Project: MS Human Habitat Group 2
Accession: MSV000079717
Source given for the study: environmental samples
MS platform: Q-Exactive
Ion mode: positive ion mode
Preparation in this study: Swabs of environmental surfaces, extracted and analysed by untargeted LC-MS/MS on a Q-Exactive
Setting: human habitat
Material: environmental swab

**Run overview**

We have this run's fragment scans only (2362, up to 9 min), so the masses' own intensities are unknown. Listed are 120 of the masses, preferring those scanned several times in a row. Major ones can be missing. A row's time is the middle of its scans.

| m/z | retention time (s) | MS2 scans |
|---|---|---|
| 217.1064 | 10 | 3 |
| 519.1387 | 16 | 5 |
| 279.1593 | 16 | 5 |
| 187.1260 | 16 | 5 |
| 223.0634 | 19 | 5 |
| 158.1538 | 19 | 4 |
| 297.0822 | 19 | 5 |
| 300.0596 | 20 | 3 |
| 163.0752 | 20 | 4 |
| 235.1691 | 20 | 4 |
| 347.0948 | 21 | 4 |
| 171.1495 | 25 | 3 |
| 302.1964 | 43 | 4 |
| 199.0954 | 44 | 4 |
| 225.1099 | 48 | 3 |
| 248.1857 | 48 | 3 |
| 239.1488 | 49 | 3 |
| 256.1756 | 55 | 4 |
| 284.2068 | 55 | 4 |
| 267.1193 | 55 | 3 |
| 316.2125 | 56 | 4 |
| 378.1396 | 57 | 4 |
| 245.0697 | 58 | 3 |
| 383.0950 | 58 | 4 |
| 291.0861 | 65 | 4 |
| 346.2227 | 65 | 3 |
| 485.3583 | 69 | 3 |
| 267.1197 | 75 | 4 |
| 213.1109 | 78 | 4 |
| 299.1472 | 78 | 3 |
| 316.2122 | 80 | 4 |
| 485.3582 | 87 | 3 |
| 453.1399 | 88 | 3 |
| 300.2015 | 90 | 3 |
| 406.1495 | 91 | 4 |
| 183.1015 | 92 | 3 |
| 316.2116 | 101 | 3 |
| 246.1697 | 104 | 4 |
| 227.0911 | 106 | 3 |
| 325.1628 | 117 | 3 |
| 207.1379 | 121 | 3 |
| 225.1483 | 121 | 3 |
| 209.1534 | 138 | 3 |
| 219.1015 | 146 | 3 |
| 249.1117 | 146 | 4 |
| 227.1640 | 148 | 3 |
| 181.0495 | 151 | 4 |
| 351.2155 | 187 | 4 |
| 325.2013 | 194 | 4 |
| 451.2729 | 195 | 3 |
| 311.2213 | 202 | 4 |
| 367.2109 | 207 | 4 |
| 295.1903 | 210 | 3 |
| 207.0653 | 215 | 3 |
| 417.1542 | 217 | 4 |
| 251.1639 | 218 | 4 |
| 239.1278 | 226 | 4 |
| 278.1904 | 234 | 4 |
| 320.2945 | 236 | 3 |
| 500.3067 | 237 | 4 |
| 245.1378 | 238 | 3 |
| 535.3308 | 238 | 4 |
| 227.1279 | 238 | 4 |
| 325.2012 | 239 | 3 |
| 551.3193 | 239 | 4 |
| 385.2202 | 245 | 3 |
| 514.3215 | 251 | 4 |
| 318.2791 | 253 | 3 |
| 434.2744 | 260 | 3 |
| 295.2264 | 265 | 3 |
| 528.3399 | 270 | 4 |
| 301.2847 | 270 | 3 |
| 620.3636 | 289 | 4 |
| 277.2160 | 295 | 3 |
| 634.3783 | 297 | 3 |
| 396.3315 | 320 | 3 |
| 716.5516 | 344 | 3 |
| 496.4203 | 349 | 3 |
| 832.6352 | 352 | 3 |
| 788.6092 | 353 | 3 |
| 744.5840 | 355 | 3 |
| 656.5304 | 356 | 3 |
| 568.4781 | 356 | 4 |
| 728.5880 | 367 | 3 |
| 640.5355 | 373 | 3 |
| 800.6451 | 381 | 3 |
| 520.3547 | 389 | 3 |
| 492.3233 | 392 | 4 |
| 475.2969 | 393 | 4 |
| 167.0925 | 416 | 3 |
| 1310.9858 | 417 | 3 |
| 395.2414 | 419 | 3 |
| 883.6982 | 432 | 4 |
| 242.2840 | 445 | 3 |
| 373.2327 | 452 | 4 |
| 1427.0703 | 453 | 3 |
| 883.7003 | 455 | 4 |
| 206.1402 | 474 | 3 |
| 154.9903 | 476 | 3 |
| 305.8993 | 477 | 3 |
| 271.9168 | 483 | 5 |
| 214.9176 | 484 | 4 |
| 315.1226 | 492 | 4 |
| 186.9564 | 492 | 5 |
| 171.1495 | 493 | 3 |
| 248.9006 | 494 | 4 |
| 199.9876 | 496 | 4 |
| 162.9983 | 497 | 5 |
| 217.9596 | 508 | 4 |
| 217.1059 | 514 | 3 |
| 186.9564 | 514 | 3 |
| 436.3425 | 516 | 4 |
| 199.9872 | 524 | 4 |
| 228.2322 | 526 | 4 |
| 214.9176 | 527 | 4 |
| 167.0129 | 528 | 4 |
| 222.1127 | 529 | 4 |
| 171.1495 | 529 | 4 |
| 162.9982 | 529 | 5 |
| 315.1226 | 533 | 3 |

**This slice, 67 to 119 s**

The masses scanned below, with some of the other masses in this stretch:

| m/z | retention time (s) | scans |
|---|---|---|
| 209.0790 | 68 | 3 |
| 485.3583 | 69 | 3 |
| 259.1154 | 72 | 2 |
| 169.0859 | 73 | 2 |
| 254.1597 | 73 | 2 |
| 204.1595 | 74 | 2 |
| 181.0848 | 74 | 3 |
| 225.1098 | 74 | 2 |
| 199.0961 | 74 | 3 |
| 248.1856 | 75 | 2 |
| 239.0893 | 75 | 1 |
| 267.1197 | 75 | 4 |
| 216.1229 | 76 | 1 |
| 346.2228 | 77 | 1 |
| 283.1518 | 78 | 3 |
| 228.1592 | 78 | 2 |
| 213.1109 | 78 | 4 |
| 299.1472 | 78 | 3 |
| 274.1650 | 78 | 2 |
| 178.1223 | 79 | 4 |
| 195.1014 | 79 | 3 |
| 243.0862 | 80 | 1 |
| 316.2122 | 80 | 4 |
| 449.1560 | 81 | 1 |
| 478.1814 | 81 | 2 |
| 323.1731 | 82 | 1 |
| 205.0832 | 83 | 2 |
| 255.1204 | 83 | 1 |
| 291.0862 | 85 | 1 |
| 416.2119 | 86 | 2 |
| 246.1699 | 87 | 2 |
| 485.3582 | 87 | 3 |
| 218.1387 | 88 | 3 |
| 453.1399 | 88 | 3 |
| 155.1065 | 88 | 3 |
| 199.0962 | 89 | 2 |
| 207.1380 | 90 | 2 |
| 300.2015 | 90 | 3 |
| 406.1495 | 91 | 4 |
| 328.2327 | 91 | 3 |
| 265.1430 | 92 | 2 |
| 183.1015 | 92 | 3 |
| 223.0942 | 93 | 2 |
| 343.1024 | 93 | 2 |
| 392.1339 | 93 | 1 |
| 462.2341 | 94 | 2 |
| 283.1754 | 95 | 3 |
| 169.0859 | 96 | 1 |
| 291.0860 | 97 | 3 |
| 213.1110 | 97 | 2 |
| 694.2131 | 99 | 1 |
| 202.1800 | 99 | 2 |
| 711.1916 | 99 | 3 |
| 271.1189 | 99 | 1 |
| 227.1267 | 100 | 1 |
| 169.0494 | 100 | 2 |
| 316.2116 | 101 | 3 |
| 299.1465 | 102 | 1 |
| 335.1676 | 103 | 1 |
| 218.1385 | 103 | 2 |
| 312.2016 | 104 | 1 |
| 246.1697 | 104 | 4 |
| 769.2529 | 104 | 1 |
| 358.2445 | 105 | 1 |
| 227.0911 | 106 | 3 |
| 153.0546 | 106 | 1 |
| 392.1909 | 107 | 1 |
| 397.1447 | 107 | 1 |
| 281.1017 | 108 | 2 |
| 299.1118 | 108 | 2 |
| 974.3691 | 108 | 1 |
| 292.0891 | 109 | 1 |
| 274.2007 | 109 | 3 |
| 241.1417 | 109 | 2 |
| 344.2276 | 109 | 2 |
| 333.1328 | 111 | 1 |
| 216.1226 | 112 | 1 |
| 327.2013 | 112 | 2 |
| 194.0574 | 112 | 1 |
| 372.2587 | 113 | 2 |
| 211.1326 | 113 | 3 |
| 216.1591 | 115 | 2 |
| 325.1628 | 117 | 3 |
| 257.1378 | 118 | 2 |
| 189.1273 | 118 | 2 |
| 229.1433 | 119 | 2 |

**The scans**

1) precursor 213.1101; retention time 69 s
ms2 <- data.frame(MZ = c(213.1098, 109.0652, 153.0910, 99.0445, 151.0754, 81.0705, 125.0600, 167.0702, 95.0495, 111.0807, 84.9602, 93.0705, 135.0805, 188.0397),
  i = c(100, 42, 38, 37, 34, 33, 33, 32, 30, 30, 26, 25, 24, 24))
Best ion formula, uncertain: C9H18NaO4+. The call may need more than this one scan.

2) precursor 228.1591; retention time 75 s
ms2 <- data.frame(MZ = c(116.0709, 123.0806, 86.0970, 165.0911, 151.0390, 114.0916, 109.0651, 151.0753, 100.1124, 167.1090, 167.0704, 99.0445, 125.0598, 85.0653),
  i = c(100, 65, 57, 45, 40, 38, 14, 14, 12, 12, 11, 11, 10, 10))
C12H22NO3+; most likely C12H21NO3 as [M+H]+. No structure assigned.
Peaks: 85.0653 C5H9O+; 86.0970 C5H12N+; 99.0445 C5H7O2+; 100.1124 C6H14N+; 109.0651 C7H9O+; 114.0916 C6H12NO+; 116.0709 C5H10NO2+; 123.0806 C8H11O+; 125.0598 C7H9O2+; 151.0753 C9H11O2+; 165.0911 C10H13O2+

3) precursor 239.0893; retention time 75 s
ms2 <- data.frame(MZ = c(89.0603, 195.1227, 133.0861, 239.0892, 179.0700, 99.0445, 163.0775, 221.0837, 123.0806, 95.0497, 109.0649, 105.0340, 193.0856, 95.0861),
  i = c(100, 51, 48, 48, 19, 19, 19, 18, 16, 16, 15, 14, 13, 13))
C10H16NaO5+; most likely C10H16O5 as [M+Na]+. No structure assigned. This scan alone may not settle the call.
Peaks: 89.0603 C4H9O2+; 95.0497 C6H7O+; 95.0861 C7H11+; 99.0445 C5H7O2+; 105.0340 C7H5O+; 109.0649 C7H9O+; 123.0806 C8H11O+; 133.0861 C6H13O3+; 179.0700 C10H11O3+; 239.0892 precursor

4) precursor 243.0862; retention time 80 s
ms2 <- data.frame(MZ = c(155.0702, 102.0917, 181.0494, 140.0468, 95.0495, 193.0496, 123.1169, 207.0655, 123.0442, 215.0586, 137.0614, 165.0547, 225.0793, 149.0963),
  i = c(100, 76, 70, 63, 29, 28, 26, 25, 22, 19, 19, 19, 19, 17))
[M+H]+ of C11H14O6; best candidate, uncertain: 2,3-dihydroxy-1-(4-hydroxy-3,5-dimethoxyphenyl)propan-1-one, COc1cc(C(=O)C(O)CO)cc(OC)c1O.
Peaks: 95.0495 C6H7O+; 123.0442 C7H7O2+; 140.0468 C7H8O3+•; 155.0702 C8H11O3+ (loss of C3H4O3); 165.0547 C9H9O3+ (loss of C2H6O3); 181.0494 C9H9O4+ (loss of C2H6O2); 193.0496 C10H9O4+; 207.0655 C11H11O4+ (loss of 2 H2O)
Chance of each structure for C11H14O6 [M+H]+: 59% 2,3-dihydroxy-1-(4-hydroxy-3,5-dimethoxyphenyl)propan-1-one, COc1cc(C(=O)C(O)CO)cc(OC)c1O; 3% methyl 2-hydroxy-2-(4-hydroxy-3,5-dimethoxyphenyl)acetate, COC(=O)C(O)c1cc(OC)c(O)c(OC)c1; 38% other

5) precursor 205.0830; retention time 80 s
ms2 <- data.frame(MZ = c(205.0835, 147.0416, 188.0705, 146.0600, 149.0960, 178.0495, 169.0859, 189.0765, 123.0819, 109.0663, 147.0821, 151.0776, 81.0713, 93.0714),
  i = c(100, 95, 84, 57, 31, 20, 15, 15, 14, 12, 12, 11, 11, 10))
Best ion formula, uncertain: C10H14NaO3+. This scan alone may not settle the call.

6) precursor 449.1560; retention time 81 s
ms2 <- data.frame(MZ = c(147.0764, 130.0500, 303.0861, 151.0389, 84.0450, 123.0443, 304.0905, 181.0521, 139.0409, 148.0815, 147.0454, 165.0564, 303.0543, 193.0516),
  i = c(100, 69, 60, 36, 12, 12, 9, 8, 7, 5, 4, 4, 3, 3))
C21H25N2O9+; most likely C21H24N2O9 as [M+H]+. No structure assigned.
Peaks: 84.0450 C4H6NO+; 123.0443 C7H7O2+; 130.0500 C5H8NO3+; 147.0764 C5H11N2O3+; 151.0389 C8H7O3+; 303.0861 C16H15O6+
Chance of each structure for C21H24N2O9 [M+H]+: 15% NC(=O)CCC(NCc1c(O)cc(O)c2c1OC(c1ccc(O)c(O)c1)C(O)C2)C(=O)O (in silico); 85% other

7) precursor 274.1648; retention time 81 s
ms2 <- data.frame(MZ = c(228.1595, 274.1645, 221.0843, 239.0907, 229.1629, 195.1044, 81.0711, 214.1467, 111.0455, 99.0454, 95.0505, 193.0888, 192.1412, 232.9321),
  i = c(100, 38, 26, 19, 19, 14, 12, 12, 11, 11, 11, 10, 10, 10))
The ion is C13H24NO5+. This scan alone may not settle the call.

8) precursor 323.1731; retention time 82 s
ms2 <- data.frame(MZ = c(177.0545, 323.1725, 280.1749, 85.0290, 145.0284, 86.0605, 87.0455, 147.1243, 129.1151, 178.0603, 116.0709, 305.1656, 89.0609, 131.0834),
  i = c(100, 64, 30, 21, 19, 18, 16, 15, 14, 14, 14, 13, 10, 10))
Small ions: 147.1243 C5H15N4O+, 116.0709 C5H10NO2+, 86.0605 C4H8NO+, 85.0290 C4H5O2+.

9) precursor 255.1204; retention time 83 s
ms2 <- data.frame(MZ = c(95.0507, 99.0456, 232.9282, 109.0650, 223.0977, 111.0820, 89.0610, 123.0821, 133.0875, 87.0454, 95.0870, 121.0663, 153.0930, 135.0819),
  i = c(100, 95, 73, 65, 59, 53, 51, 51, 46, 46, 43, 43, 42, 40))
Unassigned.

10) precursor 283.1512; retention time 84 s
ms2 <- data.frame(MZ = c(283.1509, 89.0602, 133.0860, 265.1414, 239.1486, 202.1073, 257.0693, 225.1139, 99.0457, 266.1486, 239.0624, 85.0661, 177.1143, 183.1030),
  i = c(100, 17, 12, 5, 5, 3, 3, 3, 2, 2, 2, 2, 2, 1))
C13H24NaO5+; most likely C13H24O5 as [M+Na]+. No structure assigned. This scan alone may not settle the call.
Peaks: 89.0602 C4H9O2+; 133.0860 C6H13O3+; 265.1414 C13H22NaO4+ (loss of H2O); 283.1509 precursor

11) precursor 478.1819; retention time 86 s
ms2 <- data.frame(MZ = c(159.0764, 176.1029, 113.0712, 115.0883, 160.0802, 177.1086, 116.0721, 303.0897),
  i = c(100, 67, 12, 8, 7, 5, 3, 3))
Small ions: 159.0764 C6H11N2O3+, 113.0712 C5H9N2O+.

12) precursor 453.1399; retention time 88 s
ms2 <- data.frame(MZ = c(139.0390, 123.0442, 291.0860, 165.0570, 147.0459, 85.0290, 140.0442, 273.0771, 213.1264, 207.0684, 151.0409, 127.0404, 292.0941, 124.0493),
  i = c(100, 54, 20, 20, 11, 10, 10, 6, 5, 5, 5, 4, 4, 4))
Tentatively Catechin 7-O-glucopyranoside, OCC1OC(Oc2cc(O)c3c(c2)OC(c2ccc(O)c(O)c2)C(O)C3)C(O)C(O)C1O or a related isomer (C21H24O11, [M+H]+). Class: Flavonoids.
Peaks: 85.0290 C4H5O2+; 123.0442 C7H7O2+; 139.0390 C7H7O3+; 273.0771 C15H13O5+; 291.0860 C15H15O6+

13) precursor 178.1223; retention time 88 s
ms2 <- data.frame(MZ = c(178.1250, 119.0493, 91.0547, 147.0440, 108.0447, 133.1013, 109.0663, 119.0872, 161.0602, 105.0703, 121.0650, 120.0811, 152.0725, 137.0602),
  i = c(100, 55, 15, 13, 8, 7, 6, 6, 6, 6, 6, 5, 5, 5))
Neutral losses: CH3NO to 133.1013, C3H9N to 119.0493. Formula candidates: C11H16NO+, score 0.52. The first would be C11H15NO as [M+H]+. Under C11H16NO+: assigned ions: 133.1013 C10H13+, 121.0650 C8H9O+, 120.0811 C8H10N+, 119.0493 C8H7O+, 108.0447 C6H6NO+, 105.0703 C8H9+, 91.0547 C7H7+.

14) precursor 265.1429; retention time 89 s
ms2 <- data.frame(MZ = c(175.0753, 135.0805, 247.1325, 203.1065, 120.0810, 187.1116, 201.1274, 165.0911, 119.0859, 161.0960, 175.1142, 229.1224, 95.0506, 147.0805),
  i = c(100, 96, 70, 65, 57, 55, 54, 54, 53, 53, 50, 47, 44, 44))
Neutral losses: H2O to 247.1325, 2 H2O to 229.1224, CH2O2 + H2O to 201.1274, C6H10O4 to 119.0859. Small ions: 135.0805 C9H11O+, 120.0810 C8H10N+, 119.0859 C9H11+. Possible markers: 120.0810 (phenylalanine immonium).

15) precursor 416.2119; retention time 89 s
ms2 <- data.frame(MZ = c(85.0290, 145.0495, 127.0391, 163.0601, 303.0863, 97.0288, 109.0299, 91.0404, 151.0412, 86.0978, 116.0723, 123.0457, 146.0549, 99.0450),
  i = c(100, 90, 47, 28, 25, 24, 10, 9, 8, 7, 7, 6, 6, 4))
Tentatively CCCCOC1OC(CO)C(OC2OC(CO)C(O)C(O)C2O)C(O)C1O or a related isomer (C16H30O11, [M+NH4]+).
Peaks: 85.0290 C4H5O2+; 97.0288 C5H5O2+; 99.0450 C5H7O2+; 127.0391 C6H7O3+; 145.0495 C6H9O4+; 163.0601 C6H11O5+
Chance of each structure for C16H30O11 [M+NH4]+: 34% CCCCOC1OC(CO)C(OC2OC(CO)C(O)C(O)C2O)C(O)C1O; 66% other

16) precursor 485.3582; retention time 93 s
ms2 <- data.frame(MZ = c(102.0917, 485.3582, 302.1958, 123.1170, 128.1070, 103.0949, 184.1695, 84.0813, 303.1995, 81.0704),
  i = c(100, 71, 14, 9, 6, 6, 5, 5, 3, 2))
[M+H]+ of C26H48N2O6, probably CC1(C)CC(OC(=O)CCC(=O)OC2CC(C)(C)N(CCO)C(C)(C)C2)CC(C)(C)N1CCO. Class: Piperidines.
Peaks: 84.0813 C5H10N+ tetrahydropyridinium (piperidine type); 102.0917 C5H12NO+; 123.1170 C9H15+; 128.1070 C7H14NO+; 184.1695 C11H22NO+ (piece *C1CC(C)(C)N(CCO)C(C)(C)C1); 302.1958 C15H28NO5+ (piece *OC(=O)CCC(=O)OC1CC(C)(C)N(CCO)C(C)(C)C1); 485.3582 precursor
Chance of each structure for C26H48N2O6 [M+H]+: 72% CC1(C)CC(OC(=O)CCC(=O)OC2CC(C)(C)N(CCO)C(C)(C)C2)CC(C)(C)N1CCO; 4% CCON1C(C)(C)CC(OC(=O)CCC(=O)OC2CC(C)(C)N(OCC)C(C)(C)C2)CC1(C)C; 24% other

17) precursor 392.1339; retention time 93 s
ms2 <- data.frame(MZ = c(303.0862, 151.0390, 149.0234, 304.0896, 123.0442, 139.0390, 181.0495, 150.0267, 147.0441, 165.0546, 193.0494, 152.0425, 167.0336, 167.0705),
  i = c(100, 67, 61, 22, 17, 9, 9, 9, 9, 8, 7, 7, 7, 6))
C19H22NO8+; most likely C19H18O8 as [M+NH4]+. No structure assigned.
Peaks: 123.0442 C7H7O2+; 139.0390 C7H7O3+; 147.0441 C9H7O2+; 149.0234 C8H5O3+; 151.0390 C8H7O3+; 165.0546 C9H9O3+; 167.0336 C8H7O4+; 167.0705 C9H11O3+; 181.0495 C9H9O4+; 193.0494 C10H9O4+; 303.0862 C16H15O6+ (loss of C3H7NO2)

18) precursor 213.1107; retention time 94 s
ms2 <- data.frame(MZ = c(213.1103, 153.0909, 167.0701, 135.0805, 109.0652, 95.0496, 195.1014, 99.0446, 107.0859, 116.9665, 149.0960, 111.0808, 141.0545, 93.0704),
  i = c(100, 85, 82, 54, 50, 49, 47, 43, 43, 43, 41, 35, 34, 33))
Neutral losses: H2O to 195.1014, C2H6O to 167.0701, C2H4O2 to 153.0909, CH2O2 + H2O to 149.0960. Small ions: 135.0805 C9H11O+, 111.0808 C7H11O+, 109.0652 C7H9O+, 107.0859 C8H11+, 99.0446 C5H7O2+, 95.0496 C6H7O+, 93.0704 C7H9+.

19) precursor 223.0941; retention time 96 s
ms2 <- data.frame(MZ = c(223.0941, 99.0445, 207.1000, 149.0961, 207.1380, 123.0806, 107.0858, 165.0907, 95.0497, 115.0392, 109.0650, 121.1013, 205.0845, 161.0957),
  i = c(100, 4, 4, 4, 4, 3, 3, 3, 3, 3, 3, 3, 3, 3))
C10H16NaO4+; most likely C10H16O4 as [M+Na]+. No structure assigned.
Peaks: 95.0497 C6H7O+; 99.0445 C5H7O2+; 107.0858 C8H11+; 109.0650 C7H9O+; 115.0392 C5H7O3+; 121.1013 C9H13+; 123.0806 C8H11O+; 149.0961 C10H13O+; 165.0907 C10H13O2+; 205.0845 C10H14NaO3+ (loss of H2O); 223.0941 precursor

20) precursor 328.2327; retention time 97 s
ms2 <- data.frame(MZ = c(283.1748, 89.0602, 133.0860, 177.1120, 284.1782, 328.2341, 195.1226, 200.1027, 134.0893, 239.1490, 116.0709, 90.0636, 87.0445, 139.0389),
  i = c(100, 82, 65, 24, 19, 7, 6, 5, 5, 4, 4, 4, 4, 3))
[M+NH4]+ of C14H30O7; best candidate, uncertain: CCOCCOCCOCCOCCOCCOCCO. Class: Organooxygen compounds.
Peaks: 89.0602 C4H9O2+; 133.0860 C6H13O3+; 177.1120 C8H17O4+; 195.1226 C8H19O5+; 239.1490 C10H23O6+ (loss of C4H11NO); 283.1748 C12H27O7+ (loss of C2H7N); 328.2341 precursor
Chance of each structure for C14H30O7 [M+NH4]+: 62% CCOCCOCCOCCOCCOCCOCCO; 38% other

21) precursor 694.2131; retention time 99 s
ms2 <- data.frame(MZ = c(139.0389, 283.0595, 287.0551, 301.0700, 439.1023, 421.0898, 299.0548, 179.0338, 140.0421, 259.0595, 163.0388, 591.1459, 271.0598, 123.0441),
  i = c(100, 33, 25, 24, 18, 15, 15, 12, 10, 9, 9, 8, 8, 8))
Small ions: 139.0389 C7H7O3+, 123.0441 C7H7O2+.

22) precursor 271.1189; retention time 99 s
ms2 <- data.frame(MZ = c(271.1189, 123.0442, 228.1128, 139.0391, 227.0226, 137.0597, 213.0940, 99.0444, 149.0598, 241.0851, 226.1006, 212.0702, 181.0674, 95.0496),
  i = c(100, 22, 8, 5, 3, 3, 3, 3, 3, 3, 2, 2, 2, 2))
Neutral losses: HNCO to 228.1128. Formula candidates: C14H15N4O2+, score 0.60. The first would be C14H14N4O2 as [M+H]+. Under C14H15N4O2+: peaks explained: 228.1128 C13H14N3O+, 212.0702 C13H10NO2+, 149.0598 C9H9O2+, 137.0597 C8H9O2+, 123.0442 C7H7O2+, 99.0444 C5H7O2+, 95.0496 C6H7O+.

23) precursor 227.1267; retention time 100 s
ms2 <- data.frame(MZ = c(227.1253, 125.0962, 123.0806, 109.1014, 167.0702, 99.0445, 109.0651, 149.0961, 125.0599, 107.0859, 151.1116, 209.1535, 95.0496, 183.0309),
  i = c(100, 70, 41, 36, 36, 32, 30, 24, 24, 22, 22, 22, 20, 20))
Formula candidates: C12H19O4+, score 0.77. Under C12H19O4+: assigned ions: 167.0702 C9H11O3+, 151.1116 C10H15O+, 149.0961 C10H13O+, 125.0962 C8H13O+, 125.0599 C7H9O2+, 123.0806 C8H11O+, 109.1014 C8H13+, 109.0651 C7H9O+, 107.0859 C8H11+, 99.0445 C5H7O2+, 95.0496 C6H7O+.

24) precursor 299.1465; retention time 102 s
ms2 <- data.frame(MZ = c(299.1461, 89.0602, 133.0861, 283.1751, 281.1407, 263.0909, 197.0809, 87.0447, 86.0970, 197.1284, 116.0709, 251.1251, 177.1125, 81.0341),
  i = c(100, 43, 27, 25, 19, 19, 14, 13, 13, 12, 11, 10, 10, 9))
Small ions: 133.0861 C6H13O3+, 116.0709 C5H10NO2+, 89.0602 C4H9O2+, 87.0447 C4H7O2+, 86.0970 C5H12N+, 81.0341 C5H5O+. Possible markers: 133.0861 (polyethylene glycol unit), 89.0602 (polyethylene glycol unit), 86.0970 (leucine or isoleucine immonium).

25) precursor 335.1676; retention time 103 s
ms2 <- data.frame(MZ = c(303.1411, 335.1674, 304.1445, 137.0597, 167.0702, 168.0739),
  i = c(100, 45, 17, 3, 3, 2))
Neutral losses: CH4O to 303.1411. Formula candidates: C19H27O3S+, score 0.36.

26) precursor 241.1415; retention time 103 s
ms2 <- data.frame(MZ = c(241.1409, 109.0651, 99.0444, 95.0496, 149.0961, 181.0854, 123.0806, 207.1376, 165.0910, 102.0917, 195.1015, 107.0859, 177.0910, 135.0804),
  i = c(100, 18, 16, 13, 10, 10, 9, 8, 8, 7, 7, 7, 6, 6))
Small ions: 149.0961 C10H13O+, 135.0804 C9H11O+, 102.0917 C5H12NO+.

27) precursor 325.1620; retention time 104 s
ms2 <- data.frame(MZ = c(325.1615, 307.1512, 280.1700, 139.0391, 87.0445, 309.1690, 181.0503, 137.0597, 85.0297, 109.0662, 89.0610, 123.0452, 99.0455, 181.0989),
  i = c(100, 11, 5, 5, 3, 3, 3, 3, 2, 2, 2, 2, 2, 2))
C15H26NaO6+; most likely C15H26O6 as [M+Na]+. No structure assigned.

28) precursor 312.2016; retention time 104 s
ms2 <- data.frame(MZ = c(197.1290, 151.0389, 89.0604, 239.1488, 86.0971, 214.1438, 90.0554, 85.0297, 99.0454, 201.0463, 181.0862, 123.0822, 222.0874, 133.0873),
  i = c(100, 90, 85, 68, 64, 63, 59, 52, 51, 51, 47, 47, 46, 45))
The ion is C13H30NO7+. This scan alone may not settle the call.

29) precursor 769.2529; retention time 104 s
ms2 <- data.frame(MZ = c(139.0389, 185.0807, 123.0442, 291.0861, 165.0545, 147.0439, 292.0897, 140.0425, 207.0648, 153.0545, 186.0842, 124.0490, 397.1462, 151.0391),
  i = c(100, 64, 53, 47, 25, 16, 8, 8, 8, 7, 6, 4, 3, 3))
Best ion formula, uncertain: C35H45O19+.
Peaks: 123.0442 C7H7O2+; 139.0389 C7H7O3+; 147.0439 C9H7O2+; 153.0545 C8H9O3+; 165.0545 C9H9O3+; 185.0807 C9H13O4+; 207.0648 C11H11O4+; 291.0861 C15H15O6+

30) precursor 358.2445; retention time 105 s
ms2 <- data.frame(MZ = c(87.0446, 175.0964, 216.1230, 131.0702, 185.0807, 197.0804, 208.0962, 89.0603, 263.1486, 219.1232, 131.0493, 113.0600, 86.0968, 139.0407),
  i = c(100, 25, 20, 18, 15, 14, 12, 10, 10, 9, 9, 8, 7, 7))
Small ions: 131.0702 C6H11O3+, 113.0600 C6H9O2+, 89.0603 C4H9O2+, 87.0446 C4H7O2+, 86.0968 C5H12N+.

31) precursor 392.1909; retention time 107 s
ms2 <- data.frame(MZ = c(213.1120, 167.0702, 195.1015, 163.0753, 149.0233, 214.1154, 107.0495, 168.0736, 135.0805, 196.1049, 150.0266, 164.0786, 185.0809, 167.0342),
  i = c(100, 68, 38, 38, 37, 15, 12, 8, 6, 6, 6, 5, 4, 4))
Tentatively Dihydrosyringin, COc1cc(CCCO)cc(OC)c1OC1OC(CO)C(O)C(O)C1O or a related isomer (C17H26O9, [M+NH4]+). Class: Organooxygen compounds.
Peaks: 107.0495 C7H7O+; 135.0805 C9H11O+; 149.0233 C8H5O3+; 163.0753 C10H11O2+; 167.0702 C9H11O3+; 185.0809 C9H13O4+; 195.1015 C11H15O3+; 213.1120 C11H17O4+

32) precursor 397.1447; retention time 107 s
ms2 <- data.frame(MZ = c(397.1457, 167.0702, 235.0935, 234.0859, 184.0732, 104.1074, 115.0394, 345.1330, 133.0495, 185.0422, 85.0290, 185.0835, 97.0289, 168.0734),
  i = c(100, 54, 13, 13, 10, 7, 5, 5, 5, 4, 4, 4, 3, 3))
C17H26NaO9+; most likely C17H26O9 as [M+Na]+. No structure assigned.
Peaks: 85.0290 C4H5O2+; 97.0289 C5H5O2+; 115.0394 C5H7O3+; 133.0495 C5H9O4+; 167.0702 C9H11O3+; 185.0422 C6H10NaO5+; 234.0859 C11H15NaO4+•; 235.0935 C11H16NaO4+; 397.1457 precursor
Chance of each structure for C17H26O9 [M+Na]+: 25% Dihydrosyringin, COc1cc(CCCO)cc(OC)c1OC1OC(CO)C(O)C(O)C1O; 75% other

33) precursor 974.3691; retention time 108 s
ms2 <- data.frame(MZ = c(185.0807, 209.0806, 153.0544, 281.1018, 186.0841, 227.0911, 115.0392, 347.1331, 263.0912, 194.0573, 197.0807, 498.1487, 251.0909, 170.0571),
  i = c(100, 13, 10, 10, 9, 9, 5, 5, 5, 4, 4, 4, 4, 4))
Best ion formula, uncertain: C40H64NO26+.
Peaks: 115.0392 C5H7O3+; 153.0544 C8H9O3+; 185.0807 C9H13O4+; 197.0807 C10H13O4+; 209.0806 C11H13O4+; 227.0911 C11H15O5+; 263.0912 C14H15O5+; 281.1018 C14H17O6+; 347.1331 C15H23O9+

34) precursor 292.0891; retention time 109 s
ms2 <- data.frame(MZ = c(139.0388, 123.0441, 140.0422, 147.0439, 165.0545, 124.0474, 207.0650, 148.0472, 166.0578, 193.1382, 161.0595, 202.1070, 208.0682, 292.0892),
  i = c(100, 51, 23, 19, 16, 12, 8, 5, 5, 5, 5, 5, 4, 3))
[M+H]+ of C15H14O6, probably epicatechin, Oc1cc(O)c2c(c1)OC(c1ccc(O)c(O)c1)C(O)C2. The selected precursor is its M+1 isotope peak.

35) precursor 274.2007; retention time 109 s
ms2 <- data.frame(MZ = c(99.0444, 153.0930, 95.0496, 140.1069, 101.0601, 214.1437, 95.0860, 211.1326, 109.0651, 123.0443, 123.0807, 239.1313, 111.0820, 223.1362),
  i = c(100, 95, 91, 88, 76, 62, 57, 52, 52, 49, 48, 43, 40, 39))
Best ion formula, uncertain: C14H28NO4+. This scan alone may not settle the call.

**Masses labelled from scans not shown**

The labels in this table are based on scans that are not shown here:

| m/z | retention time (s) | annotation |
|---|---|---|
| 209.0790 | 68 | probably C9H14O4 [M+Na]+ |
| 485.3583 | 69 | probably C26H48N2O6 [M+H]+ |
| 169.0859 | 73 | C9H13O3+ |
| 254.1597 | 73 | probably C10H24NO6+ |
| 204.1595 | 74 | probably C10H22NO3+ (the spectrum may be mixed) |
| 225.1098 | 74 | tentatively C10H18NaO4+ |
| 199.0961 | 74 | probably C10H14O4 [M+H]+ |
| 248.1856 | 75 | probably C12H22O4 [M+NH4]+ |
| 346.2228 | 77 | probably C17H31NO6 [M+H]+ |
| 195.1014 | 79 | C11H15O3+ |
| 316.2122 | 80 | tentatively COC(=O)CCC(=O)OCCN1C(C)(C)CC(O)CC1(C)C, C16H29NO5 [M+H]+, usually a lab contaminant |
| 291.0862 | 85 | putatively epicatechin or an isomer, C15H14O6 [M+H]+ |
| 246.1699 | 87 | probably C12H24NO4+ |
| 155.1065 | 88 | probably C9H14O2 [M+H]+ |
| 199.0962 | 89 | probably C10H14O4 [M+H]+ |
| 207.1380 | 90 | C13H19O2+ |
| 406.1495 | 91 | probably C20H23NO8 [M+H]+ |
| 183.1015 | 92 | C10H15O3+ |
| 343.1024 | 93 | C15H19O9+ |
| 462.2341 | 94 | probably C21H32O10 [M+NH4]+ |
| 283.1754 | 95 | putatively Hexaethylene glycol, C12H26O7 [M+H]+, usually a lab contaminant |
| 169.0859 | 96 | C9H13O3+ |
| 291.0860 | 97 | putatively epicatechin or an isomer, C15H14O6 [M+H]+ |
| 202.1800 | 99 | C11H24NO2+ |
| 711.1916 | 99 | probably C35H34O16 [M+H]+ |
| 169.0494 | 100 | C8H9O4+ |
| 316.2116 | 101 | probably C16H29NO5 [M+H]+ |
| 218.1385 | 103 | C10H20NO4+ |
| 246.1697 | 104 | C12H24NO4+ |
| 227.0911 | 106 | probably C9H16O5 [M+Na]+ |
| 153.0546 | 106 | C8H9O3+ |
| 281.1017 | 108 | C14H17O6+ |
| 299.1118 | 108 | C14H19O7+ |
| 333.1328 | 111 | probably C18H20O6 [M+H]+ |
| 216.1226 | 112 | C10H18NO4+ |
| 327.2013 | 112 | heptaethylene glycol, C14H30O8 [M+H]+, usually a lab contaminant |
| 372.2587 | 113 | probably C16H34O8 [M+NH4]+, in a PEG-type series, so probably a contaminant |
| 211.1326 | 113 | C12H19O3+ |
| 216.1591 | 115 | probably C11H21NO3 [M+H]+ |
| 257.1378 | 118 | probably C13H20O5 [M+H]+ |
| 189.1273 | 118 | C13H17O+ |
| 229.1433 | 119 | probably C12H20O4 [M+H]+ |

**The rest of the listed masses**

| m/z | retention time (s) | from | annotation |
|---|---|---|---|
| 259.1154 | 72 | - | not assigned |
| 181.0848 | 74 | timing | probably [M+H-H2O]+ of the molecule that gives 199.0961 (C10H14O4) |
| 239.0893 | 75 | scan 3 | probably C10H16O5 [M+Na]+ |
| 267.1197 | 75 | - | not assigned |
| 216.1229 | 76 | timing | probably [M+NH4]+ of the molecule that gives 199.0961 (C10H14O4) |
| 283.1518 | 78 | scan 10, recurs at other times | probably C13H24O5 [M+Na]+ (perhaps background, or a peak's tail) |
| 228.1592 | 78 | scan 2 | probably C12H21NO3 [M+H]+ |
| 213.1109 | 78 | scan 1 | tentatively C9H18NaO4+ |
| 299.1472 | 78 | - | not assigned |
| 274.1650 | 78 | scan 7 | probably C13H24NO5+ |
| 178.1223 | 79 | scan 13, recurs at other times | not assigned (perhaps background, or a peak's tail) |
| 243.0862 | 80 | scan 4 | tentatively 2,3-dihydroxy-1-(4-hydroxy-3,5-dimethoxyphenyl)propan-1-one, C11H14O6 [M+H]+ |
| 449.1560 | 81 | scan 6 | probably C21H24N2O9 [M+H]+ |
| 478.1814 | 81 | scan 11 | not assigned |
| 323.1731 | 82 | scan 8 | not assigned |
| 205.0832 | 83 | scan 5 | tentatively C10H14NaO3+ |
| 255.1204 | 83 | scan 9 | not assigned |
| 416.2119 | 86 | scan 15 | tentatively CCCCOC1OC(CO)C(OC2OC(CO)C(O)C(O)C2O)C(O)C1O or an isomer, C16H30O11 [M+NH4]+ |
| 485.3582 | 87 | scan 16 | likely CC1(C)CC(OC(=O)CCC(=O)OC2CC(C)(C)N(CCO)C(C)(C)C2)CC(C)(C)N1CCO, C26H48N2O6 [M+H]+, usually a lab contaminant |
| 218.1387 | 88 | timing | probably [M+NH4]+ of the molecule that gives 223.0942 (C10H16O4) |
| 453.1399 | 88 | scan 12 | tentatively Catechin 7-O-glucopyranoside or an isomer, C21H24O11 [M+H]+ |
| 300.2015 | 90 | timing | probably [M+NH4]+ of the molecule that gives 283.1754 (putatively Hexaethylene glycol), usually a lab contaminant |
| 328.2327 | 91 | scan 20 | tentatively CCOCCOCCOCCOCCOCCOCCO, C14H30O7 [M+NH4]+, usually a lab contaminant |
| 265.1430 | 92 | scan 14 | not assigned |
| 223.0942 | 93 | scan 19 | probably C10H16O4 [M+Na]+ |
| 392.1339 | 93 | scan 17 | probably C19H18O8 [M+NH4]+ |
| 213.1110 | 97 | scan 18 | not assigned |
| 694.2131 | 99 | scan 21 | not assigned |
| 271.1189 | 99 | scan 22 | not assigned |
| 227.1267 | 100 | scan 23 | not assigned |
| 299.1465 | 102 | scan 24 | not assigned |
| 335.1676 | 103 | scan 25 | not assigned |
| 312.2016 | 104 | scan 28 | probably C13H30NO7+ |
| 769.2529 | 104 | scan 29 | tentatively C35H45O19+ |
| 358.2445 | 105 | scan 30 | not assigned |
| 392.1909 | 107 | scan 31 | tentatively Dihydrosyringin or an isomer, C17H26O9 [M+NH4]+ |
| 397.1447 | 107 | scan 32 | probably C17H26O9 [M+Na]+ |
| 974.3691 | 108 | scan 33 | tentatively C40H64NO26+ |
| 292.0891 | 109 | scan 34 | perhaps an isotope peak of C15H15O6+ |
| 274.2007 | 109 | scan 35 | tentatively C14H28NO4+ |
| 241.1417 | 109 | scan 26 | not assigned |
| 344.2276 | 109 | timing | probably [M+NH4]+ of the molecule that gives 327.2013 (heptaethylene glycol), usually a lab contaminant |
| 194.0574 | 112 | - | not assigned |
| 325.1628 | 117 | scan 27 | probably C15H26O6 [M+Na]+ |

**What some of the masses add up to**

- At 74 s, 3 masses probably come from one molecule, C10H14O4: 199.0961 [M+H]+, 216.1229 [M+NH4]+ and 181.0848 [M+H-H2O]+.
- At 93 s, 2 masses probably come from one molecule, C10H16O4: 223.0942 [M+Na]+ and 218.1387 [M+NH4]+.
- At 95 s, 2 masses probably come from one molecule, putatively Hexaethylene glycol (C12H26O7), usually a lab contaminant: 283.1754 [M+H]+ and 300.2015 [M+NH4]+.
- At 112 s, 2 masses probably come from one molecule, heptaethylene glycol (C14H30O8), usually a lab contaminant: 327.2013 [M+H]+ and 344.2276 [M+NH4]+.